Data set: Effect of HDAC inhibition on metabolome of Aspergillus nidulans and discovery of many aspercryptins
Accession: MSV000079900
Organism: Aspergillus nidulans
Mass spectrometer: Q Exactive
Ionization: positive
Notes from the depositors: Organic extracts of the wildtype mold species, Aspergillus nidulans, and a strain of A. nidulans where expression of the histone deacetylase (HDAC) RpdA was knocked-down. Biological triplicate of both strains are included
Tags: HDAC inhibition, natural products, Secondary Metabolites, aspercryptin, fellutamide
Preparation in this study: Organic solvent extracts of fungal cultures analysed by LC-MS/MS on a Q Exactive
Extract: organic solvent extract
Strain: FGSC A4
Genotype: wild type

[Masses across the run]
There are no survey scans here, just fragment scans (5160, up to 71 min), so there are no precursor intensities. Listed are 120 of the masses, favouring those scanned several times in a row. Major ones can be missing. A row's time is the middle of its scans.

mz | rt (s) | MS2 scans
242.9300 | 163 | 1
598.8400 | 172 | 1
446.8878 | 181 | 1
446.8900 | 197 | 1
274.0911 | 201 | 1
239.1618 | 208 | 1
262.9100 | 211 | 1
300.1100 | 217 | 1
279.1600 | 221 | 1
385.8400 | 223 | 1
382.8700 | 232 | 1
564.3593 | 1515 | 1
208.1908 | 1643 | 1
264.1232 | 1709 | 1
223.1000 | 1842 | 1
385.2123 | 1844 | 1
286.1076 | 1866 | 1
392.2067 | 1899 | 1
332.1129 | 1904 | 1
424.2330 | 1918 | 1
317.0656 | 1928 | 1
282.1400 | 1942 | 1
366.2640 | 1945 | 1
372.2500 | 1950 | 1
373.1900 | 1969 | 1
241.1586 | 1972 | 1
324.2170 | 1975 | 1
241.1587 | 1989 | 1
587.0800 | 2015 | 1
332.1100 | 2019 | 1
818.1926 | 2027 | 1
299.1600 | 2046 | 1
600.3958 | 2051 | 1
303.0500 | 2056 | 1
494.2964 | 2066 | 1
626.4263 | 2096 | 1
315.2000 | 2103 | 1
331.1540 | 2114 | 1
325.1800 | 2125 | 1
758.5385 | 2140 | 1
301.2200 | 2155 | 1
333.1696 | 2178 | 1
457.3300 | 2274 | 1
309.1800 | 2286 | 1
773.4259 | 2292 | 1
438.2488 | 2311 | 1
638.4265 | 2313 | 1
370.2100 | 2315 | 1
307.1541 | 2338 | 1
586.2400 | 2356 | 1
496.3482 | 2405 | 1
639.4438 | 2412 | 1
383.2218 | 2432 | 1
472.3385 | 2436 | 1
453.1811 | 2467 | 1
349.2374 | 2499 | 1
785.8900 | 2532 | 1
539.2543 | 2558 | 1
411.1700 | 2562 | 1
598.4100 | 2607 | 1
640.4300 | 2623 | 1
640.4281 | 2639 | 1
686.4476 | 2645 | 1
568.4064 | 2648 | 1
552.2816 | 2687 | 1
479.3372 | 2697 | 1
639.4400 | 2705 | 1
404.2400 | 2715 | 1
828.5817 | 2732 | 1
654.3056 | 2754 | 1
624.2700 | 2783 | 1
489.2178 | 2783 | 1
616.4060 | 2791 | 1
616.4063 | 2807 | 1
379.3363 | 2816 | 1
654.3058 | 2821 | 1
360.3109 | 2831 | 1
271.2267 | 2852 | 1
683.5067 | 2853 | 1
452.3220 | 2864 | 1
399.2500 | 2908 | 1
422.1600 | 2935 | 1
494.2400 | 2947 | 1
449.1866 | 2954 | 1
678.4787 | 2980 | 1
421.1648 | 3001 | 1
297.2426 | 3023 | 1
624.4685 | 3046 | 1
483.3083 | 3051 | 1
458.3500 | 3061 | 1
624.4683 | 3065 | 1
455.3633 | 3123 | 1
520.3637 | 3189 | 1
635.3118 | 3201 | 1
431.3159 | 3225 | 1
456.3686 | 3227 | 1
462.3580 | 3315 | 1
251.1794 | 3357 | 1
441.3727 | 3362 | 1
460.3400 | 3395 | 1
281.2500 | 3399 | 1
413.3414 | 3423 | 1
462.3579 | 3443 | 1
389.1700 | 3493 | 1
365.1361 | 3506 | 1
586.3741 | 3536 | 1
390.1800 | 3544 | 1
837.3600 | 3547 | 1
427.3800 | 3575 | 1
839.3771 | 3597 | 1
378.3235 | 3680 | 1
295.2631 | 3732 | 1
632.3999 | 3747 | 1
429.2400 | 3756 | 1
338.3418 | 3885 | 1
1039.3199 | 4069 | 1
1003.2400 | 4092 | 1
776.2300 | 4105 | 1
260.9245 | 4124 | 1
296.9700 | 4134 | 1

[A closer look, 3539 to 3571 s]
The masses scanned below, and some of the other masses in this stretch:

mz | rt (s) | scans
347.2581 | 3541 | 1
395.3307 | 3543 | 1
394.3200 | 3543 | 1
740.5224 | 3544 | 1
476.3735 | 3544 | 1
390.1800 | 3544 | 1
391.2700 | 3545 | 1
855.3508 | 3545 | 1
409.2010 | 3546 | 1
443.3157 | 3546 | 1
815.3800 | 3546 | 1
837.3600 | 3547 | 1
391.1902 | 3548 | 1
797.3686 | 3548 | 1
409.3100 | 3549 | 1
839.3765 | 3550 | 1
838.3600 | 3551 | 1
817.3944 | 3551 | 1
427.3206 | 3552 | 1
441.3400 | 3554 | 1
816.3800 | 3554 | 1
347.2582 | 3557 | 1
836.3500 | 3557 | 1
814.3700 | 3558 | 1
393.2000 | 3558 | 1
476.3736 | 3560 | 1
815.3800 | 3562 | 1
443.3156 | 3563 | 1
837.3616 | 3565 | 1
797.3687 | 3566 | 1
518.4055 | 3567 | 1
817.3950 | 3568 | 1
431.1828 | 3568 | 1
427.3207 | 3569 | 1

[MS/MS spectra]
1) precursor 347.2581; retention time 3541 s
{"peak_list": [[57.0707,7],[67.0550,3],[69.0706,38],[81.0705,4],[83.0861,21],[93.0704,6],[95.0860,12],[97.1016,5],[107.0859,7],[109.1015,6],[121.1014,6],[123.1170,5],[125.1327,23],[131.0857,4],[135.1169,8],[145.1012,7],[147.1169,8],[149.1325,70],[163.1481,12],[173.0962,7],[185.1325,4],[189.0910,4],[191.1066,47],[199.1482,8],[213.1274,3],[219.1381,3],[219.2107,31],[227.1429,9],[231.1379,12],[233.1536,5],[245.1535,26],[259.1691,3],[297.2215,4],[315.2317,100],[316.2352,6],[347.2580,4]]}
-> Ion formula C22H35O3+; adduct and structure open. Estimated probability 1.00.
Peak formulas, by exact mass:
  347.2580 C22H35O3+ (precursor)
  315.2317 C21H31O2+
  245.1535 C16H21O2+
  233.1536 C15H21O2+
  231.1379 C15H19O2+
  219.2107 C16H27+
  199.1482 C15H19+
  191.1066 C12H15O2+
  185.1325 C14H17+
  173.0962 C12H13O+
  163.1481 C12H19+
  149.1325 C11H17+
  147.1169 C11H15+
  145.1012 C11H13+
  135.1169 C10H15+
  131.0857 C10H11+
  125.1327 C9H17+
  123.1170 C9H15+
  121.1014 C9H13+
  109.1015 C8H13+
  107.0859 C8H11+
  97.1016 C7H13+
  95.0860 C7H11+
  93.0704 C7H9+
  83.0861 C6H11+
  81.0705 C6H9+
  69.0706 C5H9+
  57.0707 C4H9+

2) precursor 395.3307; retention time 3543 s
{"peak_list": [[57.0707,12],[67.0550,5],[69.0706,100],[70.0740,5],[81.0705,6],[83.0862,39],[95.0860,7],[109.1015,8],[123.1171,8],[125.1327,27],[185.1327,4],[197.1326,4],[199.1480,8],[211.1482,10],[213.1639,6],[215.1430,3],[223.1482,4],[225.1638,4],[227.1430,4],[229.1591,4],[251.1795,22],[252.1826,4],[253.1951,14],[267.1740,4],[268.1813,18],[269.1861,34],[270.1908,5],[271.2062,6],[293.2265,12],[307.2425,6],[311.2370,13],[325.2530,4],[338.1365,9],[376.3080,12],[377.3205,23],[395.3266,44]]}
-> Ion formula C28H43O+; adduct and structure open. Estimated probability 0.97. Class: Steroids and steroid derivatives.
Peak formulas, by exact mass:
  377.3205 C28H41+
  311.2370 C22H31O+
  307.2425 C23H31+
  293.2265 C22H29+
  271.2062 C19H27O+
  267.1740 C19H23O+
  253.1951 C19H25+
  251.1795 C19H23+
  227.1430 C16H19O+
  223.1482 C17H19+
  213.1639 C16H21+
  211.1482 C16H19+
  199.1480 C15H19+
  197.1326 C15H17+
  125.1327 C9H17+
  123.1171 C9H15+
  109.1015 C8H13+
  95.0860 C7H11+
  83.0862 C6H11+
  81.0705 C6H9+
  69.0706 C5H9+
  67.0550 C5H7+
  57.0707 C4H9+

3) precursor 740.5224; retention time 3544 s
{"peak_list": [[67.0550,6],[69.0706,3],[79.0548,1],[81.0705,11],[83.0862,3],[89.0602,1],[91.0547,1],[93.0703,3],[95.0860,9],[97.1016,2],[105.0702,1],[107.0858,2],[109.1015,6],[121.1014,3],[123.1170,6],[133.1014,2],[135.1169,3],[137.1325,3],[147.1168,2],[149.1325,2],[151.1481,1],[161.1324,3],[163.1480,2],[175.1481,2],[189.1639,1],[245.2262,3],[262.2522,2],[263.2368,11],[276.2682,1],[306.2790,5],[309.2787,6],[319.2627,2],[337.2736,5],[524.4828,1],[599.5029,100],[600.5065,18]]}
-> PE 36:4, C41H74NO8P, [M+H]+; phosphatidylethanolamine by its class-specific fragments. Only the total of carbons and double bonds is known.
Peak formulas, by exact mass:
  599.5029 C39H67O4+
  337.2736 C21H37O3+
  309.2787 C20H37O2+
  306.2790 C20H36NO+
  263.2368 C18H31O+
  123.1170 C9H15+
  109.1015 C8H13+
  95.0860 C7H11+
  81.0705 C6H9+
  67.0550 C5H7+

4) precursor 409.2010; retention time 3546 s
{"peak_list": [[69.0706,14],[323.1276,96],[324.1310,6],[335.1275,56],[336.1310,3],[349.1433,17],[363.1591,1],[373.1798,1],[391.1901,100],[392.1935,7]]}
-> Ion formula C25H29O5+; adduct and structure open. Estimated probability 0.98.
Peak formulas, by exact mass:
  391.1901 C25H27O4+
  349.1433 C22H21O4+
  335.1275 C21H19O4+
  323.1276 C20H19O4+
  69.0706 C5H9+

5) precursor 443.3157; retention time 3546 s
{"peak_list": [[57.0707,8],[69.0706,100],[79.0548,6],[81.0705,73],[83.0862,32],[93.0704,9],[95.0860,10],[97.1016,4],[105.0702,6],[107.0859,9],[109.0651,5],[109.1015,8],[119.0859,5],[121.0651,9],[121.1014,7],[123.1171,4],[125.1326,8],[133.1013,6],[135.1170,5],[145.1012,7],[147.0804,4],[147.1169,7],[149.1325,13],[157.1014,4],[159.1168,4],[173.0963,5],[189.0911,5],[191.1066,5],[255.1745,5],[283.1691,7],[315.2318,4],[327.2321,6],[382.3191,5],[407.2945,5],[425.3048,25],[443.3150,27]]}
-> Level 3: related to the [M+H]+ ion of Ergosterol peroxide, CC(C)C(C)C=CC(C)C1CCC2C1(C)CCC1C23C=CC2(CC(O)CCC12C)OO3, with +O -H2 (+13.9793 Da). Likely C28H42O4, observed as [M+H]+. Reads as CH2 oxidized to a carbonyl. The formula is firmer than the structure.
Peak formulas, by exact mass:
  443.3150 C28H43O4+ (precursor)
  425.3048 C28H41O3+
  407.2945 C28H39O2+
  283.1691 C19H23O2+
  191.1066 C12H15O2+
  189.0911 C12H13O2+
  173.0963 C12H13O+
  159.1168 C12H15+
  157.1014 C12H13+
  149.1325 C11H17+
  147.1169 C11H15+
  147.0804 C10H11O+
  145.1012 C11H13+
  135.1170 C10H15+
  133.1013 C10H13+
  123.1171 C9H15+
  121.1014 C9H13+
  121.0651 C8H9O+
  119.0859 C9H11+
  109.1015 C8H13+
  109.0651 C7H9O+
  107.0859 C8H11+
  105.0702 C8H9+
  97.1016 C7H13+
  95.0860 C7H11+
  93.0704 C7H9+
  83.0862 C6H11+
  81.0705 C6H9+
  79.0548 C6H7+
  69.0706 C5H9+
  57.0707 C4H9+

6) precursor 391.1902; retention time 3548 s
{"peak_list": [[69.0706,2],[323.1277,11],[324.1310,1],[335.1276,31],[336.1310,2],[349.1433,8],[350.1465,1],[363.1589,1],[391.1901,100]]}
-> C25H27O4+; most likely C25H26O4 as [M+H]+. No structure assigned. Estimated probability 0.98. Class: Isoflavonoids.
Peak formulas, by exact mass:
  391.1901 C25H27O4+ (precursor)
  349.1433 C22H21O4+
  335.1276 C21H19O4+
  323.1277 C20H19O4+
  69.0706 C5H9+

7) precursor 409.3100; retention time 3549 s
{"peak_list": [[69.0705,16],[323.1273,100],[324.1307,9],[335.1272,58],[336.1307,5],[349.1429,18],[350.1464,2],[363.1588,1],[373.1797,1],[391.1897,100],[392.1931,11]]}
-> Ion formula C28H41O2+; adduct and structure open. This ion alone may not settle the call. Some main peaks are unassigned, so the spectrum may be mixed.

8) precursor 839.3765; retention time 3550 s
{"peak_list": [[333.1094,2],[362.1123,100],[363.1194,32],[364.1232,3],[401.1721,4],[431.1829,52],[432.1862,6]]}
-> Ion formula probably C50H56NaO10+. Estimated probability 0.68.
Peak formulas, by exact mass:
  431.1829 C25H28NaO5+
  401.1721 C24H26NaO4+
  363.1194 C29H15+
  362.1123 C20H19NaO5+•

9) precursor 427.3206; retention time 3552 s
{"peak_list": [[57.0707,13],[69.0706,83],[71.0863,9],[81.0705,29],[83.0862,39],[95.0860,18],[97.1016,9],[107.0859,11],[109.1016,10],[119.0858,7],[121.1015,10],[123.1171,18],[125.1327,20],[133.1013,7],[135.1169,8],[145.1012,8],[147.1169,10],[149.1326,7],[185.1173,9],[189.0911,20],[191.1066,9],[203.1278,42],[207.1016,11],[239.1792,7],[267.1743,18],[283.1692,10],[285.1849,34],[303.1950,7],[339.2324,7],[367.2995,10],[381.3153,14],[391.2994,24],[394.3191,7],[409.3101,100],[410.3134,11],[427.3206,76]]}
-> C28H43O3+; most likely C28H42O3 as [M+H]+. No structure assigned. Estimated probability 0.79. Class: Steroids and steroid derivatives.
Peak formulas, by exact mass:
  427.3206 C28H43O3+ (precursor)
  409.3101 C28H41O2+
  391.2994 C28H39O+
  381.3153 C27H41O+
  367.2995 C26H39O+
  339.2324 C23H31O2+
  285.1849 C19H25O2+
  283.1692 C19H23O2+
  267.1743 C19H23O+
  239.1792 C18H23+
  207.1016 C12H15O3+
  191.1066 C12H15O2+
  189.0911 C12H13O2+
  185.1173 C10H17O3+
  149.1326 C11H17+
  147.1169 C11H15+
  145.1012 C11H13+
  135.1169 C10H15+
  133.1013 C10H13+
  125.1327 C9H17+
  123.1171 C9H15+
  121.1015 C9H13+
  119.0858 C9H11+
  109.1016 C8H13+
  107.0859 C8H11+
  97.1016 C7H13+
  95.0860 C7H11+
  83.0862 C6H11+
  81.0705 C6H9+
  71.0863 C5H11+
  69.0706 C5H9+
  57.0707 C4H9+
Candidates for C28H42O3 [M+H]+, with the chance of each:
  5,8-Epidioxyergosta-6,9(11),22-trien-3-ol, CC(C)C(C)C=CC(C)C1CCC2C34C=CC5(CC(O)CCC5(C)C3=CCC12C)OO4, p=0.07
  CC(C)C(C)C=CC(C)C1CCC2C3C(=O)C4OC45CC(O)CCC5(C)C3=CCC12C, p=0.06
  not listed, p=0.87

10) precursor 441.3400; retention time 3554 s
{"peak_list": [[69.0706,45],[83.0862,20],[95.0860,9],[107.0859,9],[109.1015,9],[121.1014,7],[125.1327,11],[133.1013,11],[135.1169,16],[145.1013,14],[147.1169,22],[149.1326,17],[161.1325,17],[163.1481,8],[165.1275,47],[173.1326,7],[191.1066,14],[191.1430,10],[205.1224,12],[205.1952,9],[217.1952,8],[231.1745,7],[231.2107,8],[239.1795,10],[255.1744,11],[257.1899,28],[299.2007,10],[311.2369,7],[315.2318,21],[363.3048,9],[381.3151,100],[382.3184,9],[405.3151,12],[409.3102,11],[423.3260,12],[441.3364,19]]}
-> Small ions: 173.1326 C13H17+, 163.1481 C12H19+, 161.1325 C12H17+, 149.1326 C11H17+, 147.1169 C11H15+, 145.1013 C11H13+, 135.1169 C10H15+, 133.1013 C10H13+, 125.1327 C9H17+, 121.1014 C9H13+, 109.1015 C8H13+, 107.0859 C8H11+, 95.0860 C7H11+, 83.0862 C6H11+, 69.0706 C5H9+. Formula: undetermined. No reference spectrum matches.

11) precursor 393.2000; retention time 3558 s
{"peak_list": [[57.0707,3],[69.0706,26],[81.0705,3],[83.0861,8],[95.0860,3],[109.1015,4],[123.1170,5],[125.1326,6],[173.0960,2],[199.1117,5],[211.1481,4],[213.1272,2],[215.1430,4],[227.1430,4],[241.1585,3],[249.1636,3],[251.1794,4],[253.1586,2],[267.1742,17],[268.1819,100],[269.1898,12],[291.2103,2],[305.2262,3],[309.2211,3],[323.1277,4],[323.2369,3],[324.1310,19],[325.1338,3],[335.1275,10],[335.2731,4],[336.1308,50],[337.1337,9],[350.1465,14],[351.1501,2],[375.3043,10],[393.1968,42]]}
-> Ranked ion formulas (unconfirmed): C24H29N2OS+, score 0.74. If right, neutral C24H28N2OS, [M+H]+. Assuming C24H29N2OS+: fragment formulas: 269.1898 C19H25O+, 267.1742 C19H23O+, 251.1794 C19H23+, 215.1430 C15H19O+, 211.1481 C16H19+, 199.1117 C14H15O+, 125.1326 C9H17+, 123.1170 C9H15+, 109.1015 C8H13+, 83.0861 C6H11+, 69.0706 C5H9+. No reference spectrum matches.

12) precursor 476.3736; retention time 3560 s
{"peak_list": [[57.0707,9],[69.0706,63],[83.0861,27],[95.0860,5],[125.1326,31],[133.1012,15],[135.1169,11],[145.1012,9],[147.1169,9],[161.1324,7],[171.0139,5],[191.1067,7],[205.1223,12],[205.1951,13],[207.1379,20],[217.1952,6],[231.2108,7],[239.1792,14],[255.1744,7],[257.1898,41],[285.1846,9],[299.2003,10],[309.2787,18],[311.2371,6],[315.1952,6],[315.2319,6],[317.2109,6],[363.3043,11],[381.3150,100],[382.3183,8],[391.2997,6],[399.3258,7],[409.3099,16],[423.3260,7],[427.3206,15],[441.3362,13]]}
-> Ion formula C29H50NO4+; adduct and structure open. A better scan would help confirm this. Estimated probability 0.94.
Peak formulas, by exact mass:
  441.3362 C29H45O3+
  427.3206 C28H43O3+
  423.3260 C29H43O2+
  409.3099 C28H41O2+
  399.3258 C27H43O2+
  391.2997 C28H39O+
  381.3150 C27H41O+
  363.3043 C27H39+
  317.2109 C20H29O3+
  315.2319 C21H31O2+
  309.2787 C20H37O2+
  257.1898 C18H25O+
  255.1744 C18H23O+
  239.1792 C18H23+
  231.2108 C17H27+
  217.1952 C16H25+
  207.1379 C13H19O2+
  205.1951 C15H25+
  205.1223 C13H17O2+
  191.1067 C12H15O2+
  161.1324 C12H17+
  147.1169 C11H15+
  145.1012 C11H13+
  135.1169 C10H15+
  133.1012 C10H13+
  125.1326 C9H17+
  95.0860 C7H11+
  83.0861 C6H11+
  69.0706 C5H9+
  57.0707 C4H9+

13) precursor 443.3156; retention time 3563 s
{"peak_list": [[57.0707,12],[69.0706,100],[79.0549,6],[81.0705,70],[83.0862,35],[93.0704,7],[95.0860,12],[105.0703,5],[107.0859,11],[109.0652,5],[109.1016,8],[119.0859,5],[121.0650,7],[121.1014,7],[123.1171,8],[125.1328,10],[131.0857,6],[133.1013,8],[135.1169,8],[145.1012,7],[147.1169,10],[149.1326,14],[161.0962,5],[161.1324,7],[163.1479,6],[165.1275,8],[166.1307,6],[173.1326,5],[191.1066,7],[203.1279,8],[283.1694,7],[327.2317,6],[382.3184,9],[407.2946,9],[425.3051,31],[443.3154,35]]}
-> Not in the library, but it fragments like Ergosterol peroxide (CC(C)C(C)C=CC(C)C1CCC2C1(C)CCC1C23C=CC2(CC(O)CCC12C)OO3) offset by +13.9793 = +O -H2. Likely C28H42O4, observed as [M+H]+. Treat the relationship as a lead only.
Peak formulas, by exact mass:
  443.3154 C28H43O4+ (precursor)
  425.3051 C28H41O3+
  407.2946 C28H39O2+
  283.1694 C19H23O2+
  191.1066 C12H15O2+
  173.1326 C13H17+
  163.1479 C12H19+
  161.1324 C12H17+
  161.0962 C11H13O+
  149.1326 C11H17+
  147.1169 C11H15+
  145.1012 C11H13+
  135.1169 C10H15+
  133.1013 C10H13+
  131.0857 C10H11+
  123.1171 C9H15+
  121.1014 C9H13+
  121.0650 C8H9O+
  119.0859 C9H11+
  109.1016 C8H13+
  109.0652 C7H9O+
  107.0859 C8H11+
  105.0703 C8H9+
  95.0860 C7H11+
  93.0704 C7H9+
  83.0862 C6H11+
  81.0705 C6H9+
  79.0549 C6H7+
  69.0706 C5H9+
  57.0707 C4H9+

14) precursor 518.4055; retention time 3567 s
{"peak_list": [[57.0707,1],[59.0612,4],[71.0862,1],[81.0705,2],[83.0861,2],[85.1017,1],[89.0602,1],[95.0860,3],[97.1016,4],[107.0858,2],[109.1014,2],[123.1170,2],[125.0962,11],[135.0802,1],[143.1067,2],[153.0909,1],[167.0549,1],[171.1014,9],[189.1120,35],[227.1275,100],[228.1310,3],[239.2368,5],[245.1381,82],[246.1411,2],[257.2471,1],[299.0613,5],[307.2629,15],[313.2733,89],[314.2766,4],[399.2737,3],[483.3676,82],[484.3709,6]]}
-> Ion formula probably C28H56NO7+.
Peak formulas, by exact mass:
  483.3676 C28H51O6+
  245.1381 C12H21O5+
  239.2368 C16H31O+
  227.1275 C12H19O4+
  189.1120 C9H17O4+
  171.1014 C9H15O3+
  125.0962 C8H13O+
  97.1016 C7H13+

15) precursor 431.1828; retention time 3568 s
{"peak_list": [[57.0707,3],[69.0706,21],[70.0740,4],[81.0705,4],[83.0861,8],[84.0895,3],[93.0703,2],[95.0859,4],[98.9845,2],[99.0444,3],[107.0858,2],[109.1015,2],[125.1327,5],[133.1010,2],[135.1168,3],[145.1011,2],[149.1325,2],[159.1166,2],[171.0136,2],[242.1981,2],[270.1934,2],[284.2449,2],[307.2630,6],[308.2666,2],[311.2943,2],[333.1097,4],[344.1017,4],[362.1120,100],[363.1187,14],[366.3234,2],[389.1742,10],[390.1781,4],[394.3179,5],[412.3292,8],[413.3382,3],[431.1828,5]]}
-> C25H28NaO5+; most likely C25H28O5 as [M+Na]+. No structure assigned. Estimated probability 0.93.
Peak formulas, by exact mass:
  431.1828 C25H28NaO5+ (precursor)
  389.1742 C23H26NaO4+
  362.1120 C20H19NaO5+•
  125.1327 C9H17+
  83.0861 C6H11+
  69.0706 C5H9+
Candidates for C25H28O5 [M+Na]+, with the chance of each:
  Emericellin, CC(C)=CCOc1c(C)cc2oc3c(CC=C(C)C)ccc(O)c3c(=O)c2c1CO, p=0.10
  Tenellone D, CC(C)=CCOc1cc(C)cc(C(=O)c2c(CC=C(C)C)ccc(O)c2C=O)c1O, p=0.10
  Tenellone M, CC(C)=CCOc1cc(C)c2c(c1O)C(=O)c1c(CC=C(C)C)ccc(O)c1CO2, p=0.07
  Isoemericellin, CC(C)=CCOc1c(C)cc2oc3ccc(CC=C(C)C)c(O)c3c(=O)c2c1CO, p=0.07
  CC(C)=CCC12CC=C(C)COc3cccc(CO)c3C(O)=C(C(=O)C=C1C)C2=O, p=0.03
  not listed, p=0.63

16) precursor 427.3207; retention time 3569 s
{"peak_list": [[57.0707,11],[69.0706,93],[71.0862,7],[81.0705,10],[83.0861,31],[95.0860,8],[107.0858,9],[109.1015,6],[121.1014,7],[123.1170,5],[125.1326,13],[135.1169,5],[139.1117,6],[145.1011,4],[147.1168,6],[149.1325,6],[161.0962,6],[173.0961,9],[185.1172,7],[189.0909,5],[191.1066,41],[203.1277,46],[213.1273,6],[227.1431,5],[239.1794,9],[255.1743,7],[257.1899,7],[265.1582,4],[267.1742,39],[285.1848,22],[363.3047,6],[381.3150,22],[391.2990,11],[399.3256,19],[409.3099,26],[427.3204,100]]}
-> C28H43O3+; most likely C28H42O3 as [M+H]+. No structure assigned. Estimated probability 0.78.
Peak formulas, by exact mass:
  427.3204 C28H43O3+ (precursor)
  409.3099 C28H41O2+
  399.3256 C27H43O2+
  381.3150 C27H41O+
  363.3047 C27H39+
  285.1848 C19H25O2+
  267.1742 C19H23O+
  257.1899 C18H25O+
  255.1743 C18H23O+
  239.1794 C18H23+
  227.1431 C16H19O+
  213.1273 C15H17O+
  191.1066 C12H15O2+
  189.0909 C12H13O2+
  185.1172 C10H17O3+
  173.0961 C12H13O+
  161.0962 C11H13O+
  149.1325 C11H17+
  147.1168 C11H15+
  145.1011 C11H13+
  139.1117 C9H15O+
  135.1169 C10H15+
  125.1326 C9H17+
  123.1170 C9H15+
  121.1014 C9H13+
  109.1015 C8H13+
  107.0858 C8H11+
  95.0860 C7H11+
  83.0861 C6H11+
  81.0705 C6H9+
  71.0862 C5H11+
  69.0706 C5H9+
  57.0707 C4H9+
Candidates for C28H42O3 [M+H]+, with the chance of each:
  5,8-Epidioxyergosta-6,9(11),22-trien-3-ol, CC(C)C(C)C=CC(C)C1CCC2C34C=CC5(CC(O)CCC5(C)C3=CCC12C)OO4, p=0.07
  CC(C)C(C)C=CC(C)C1CCC2C3C(=O)C4OC45CC(O)CCC5(C)C3=CCC12C, p=0.06
  not listed, p=0.87

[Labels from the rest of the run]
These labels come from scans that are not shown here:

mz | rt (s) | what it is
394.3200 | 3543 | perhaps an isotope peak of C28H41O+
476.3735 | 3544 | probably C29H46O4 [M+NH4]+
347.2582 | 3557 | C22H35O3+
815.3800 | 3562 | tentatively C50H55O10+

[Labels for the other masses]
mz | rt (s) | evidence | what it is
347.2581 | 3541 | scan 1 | C22H35O3+
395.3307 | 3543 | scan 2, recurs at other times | C28H43O+ (perhaps background, or a peak's tail)
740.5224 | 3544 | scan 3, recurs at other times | PE 36:4, C41H74NO8P [M+H]+ (perhaps background, or a peak's tail)
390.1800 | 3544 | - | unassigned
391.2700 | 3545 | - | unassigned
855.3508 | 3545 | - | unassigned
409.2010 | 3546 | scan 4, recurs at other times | C25H29O5+ (perhaps background, or a peak's tail)
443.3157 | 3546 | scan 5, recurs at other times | probably C28H42O4 [M+H]+ (perhaps background, or a peak's tail)
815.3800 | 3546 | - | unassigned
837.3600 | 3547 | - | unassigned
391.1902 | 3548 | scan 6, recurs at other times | probably C25H26O4 [M+H]+ (perhaps background, or a peak's tail)
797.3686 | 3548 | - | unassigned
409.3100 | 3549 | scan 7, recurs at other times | probably C28H41O2+ (the spectrum may be mixed) (perhaps background, or a peak's tail)
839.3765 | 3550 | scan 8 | tentatively C50H56NaO10+
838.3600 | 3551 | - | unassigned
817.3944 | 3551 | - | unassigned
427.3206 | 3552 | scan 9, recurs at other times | probably C28H42O3 [M+H]+ (perhaps background, or a peak's tail)
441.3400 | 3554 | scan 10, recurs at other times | unassigned (perhaps background, or a peak's tail)
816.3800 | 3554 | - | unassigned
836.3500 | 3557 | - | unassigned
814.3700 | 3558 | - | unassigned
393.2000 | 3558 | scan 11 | unassigned
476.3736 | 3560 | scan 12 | probably C29H50NO4+
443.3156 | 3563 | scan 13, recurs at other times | probably C28H42O4 [M+H]+ (perhaps background, or a peak's tail)
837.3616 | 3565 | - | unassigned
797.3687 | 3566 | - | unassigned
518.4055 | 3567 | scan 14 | tentatively C28H56NO7+
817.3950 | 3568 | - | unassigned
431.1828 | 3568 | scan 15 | probably C25H28O5 [M+Na]+
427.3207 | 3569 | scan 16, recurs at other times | probably C28H42O3 [M+H]+ (perhaps background, or a peak's tail)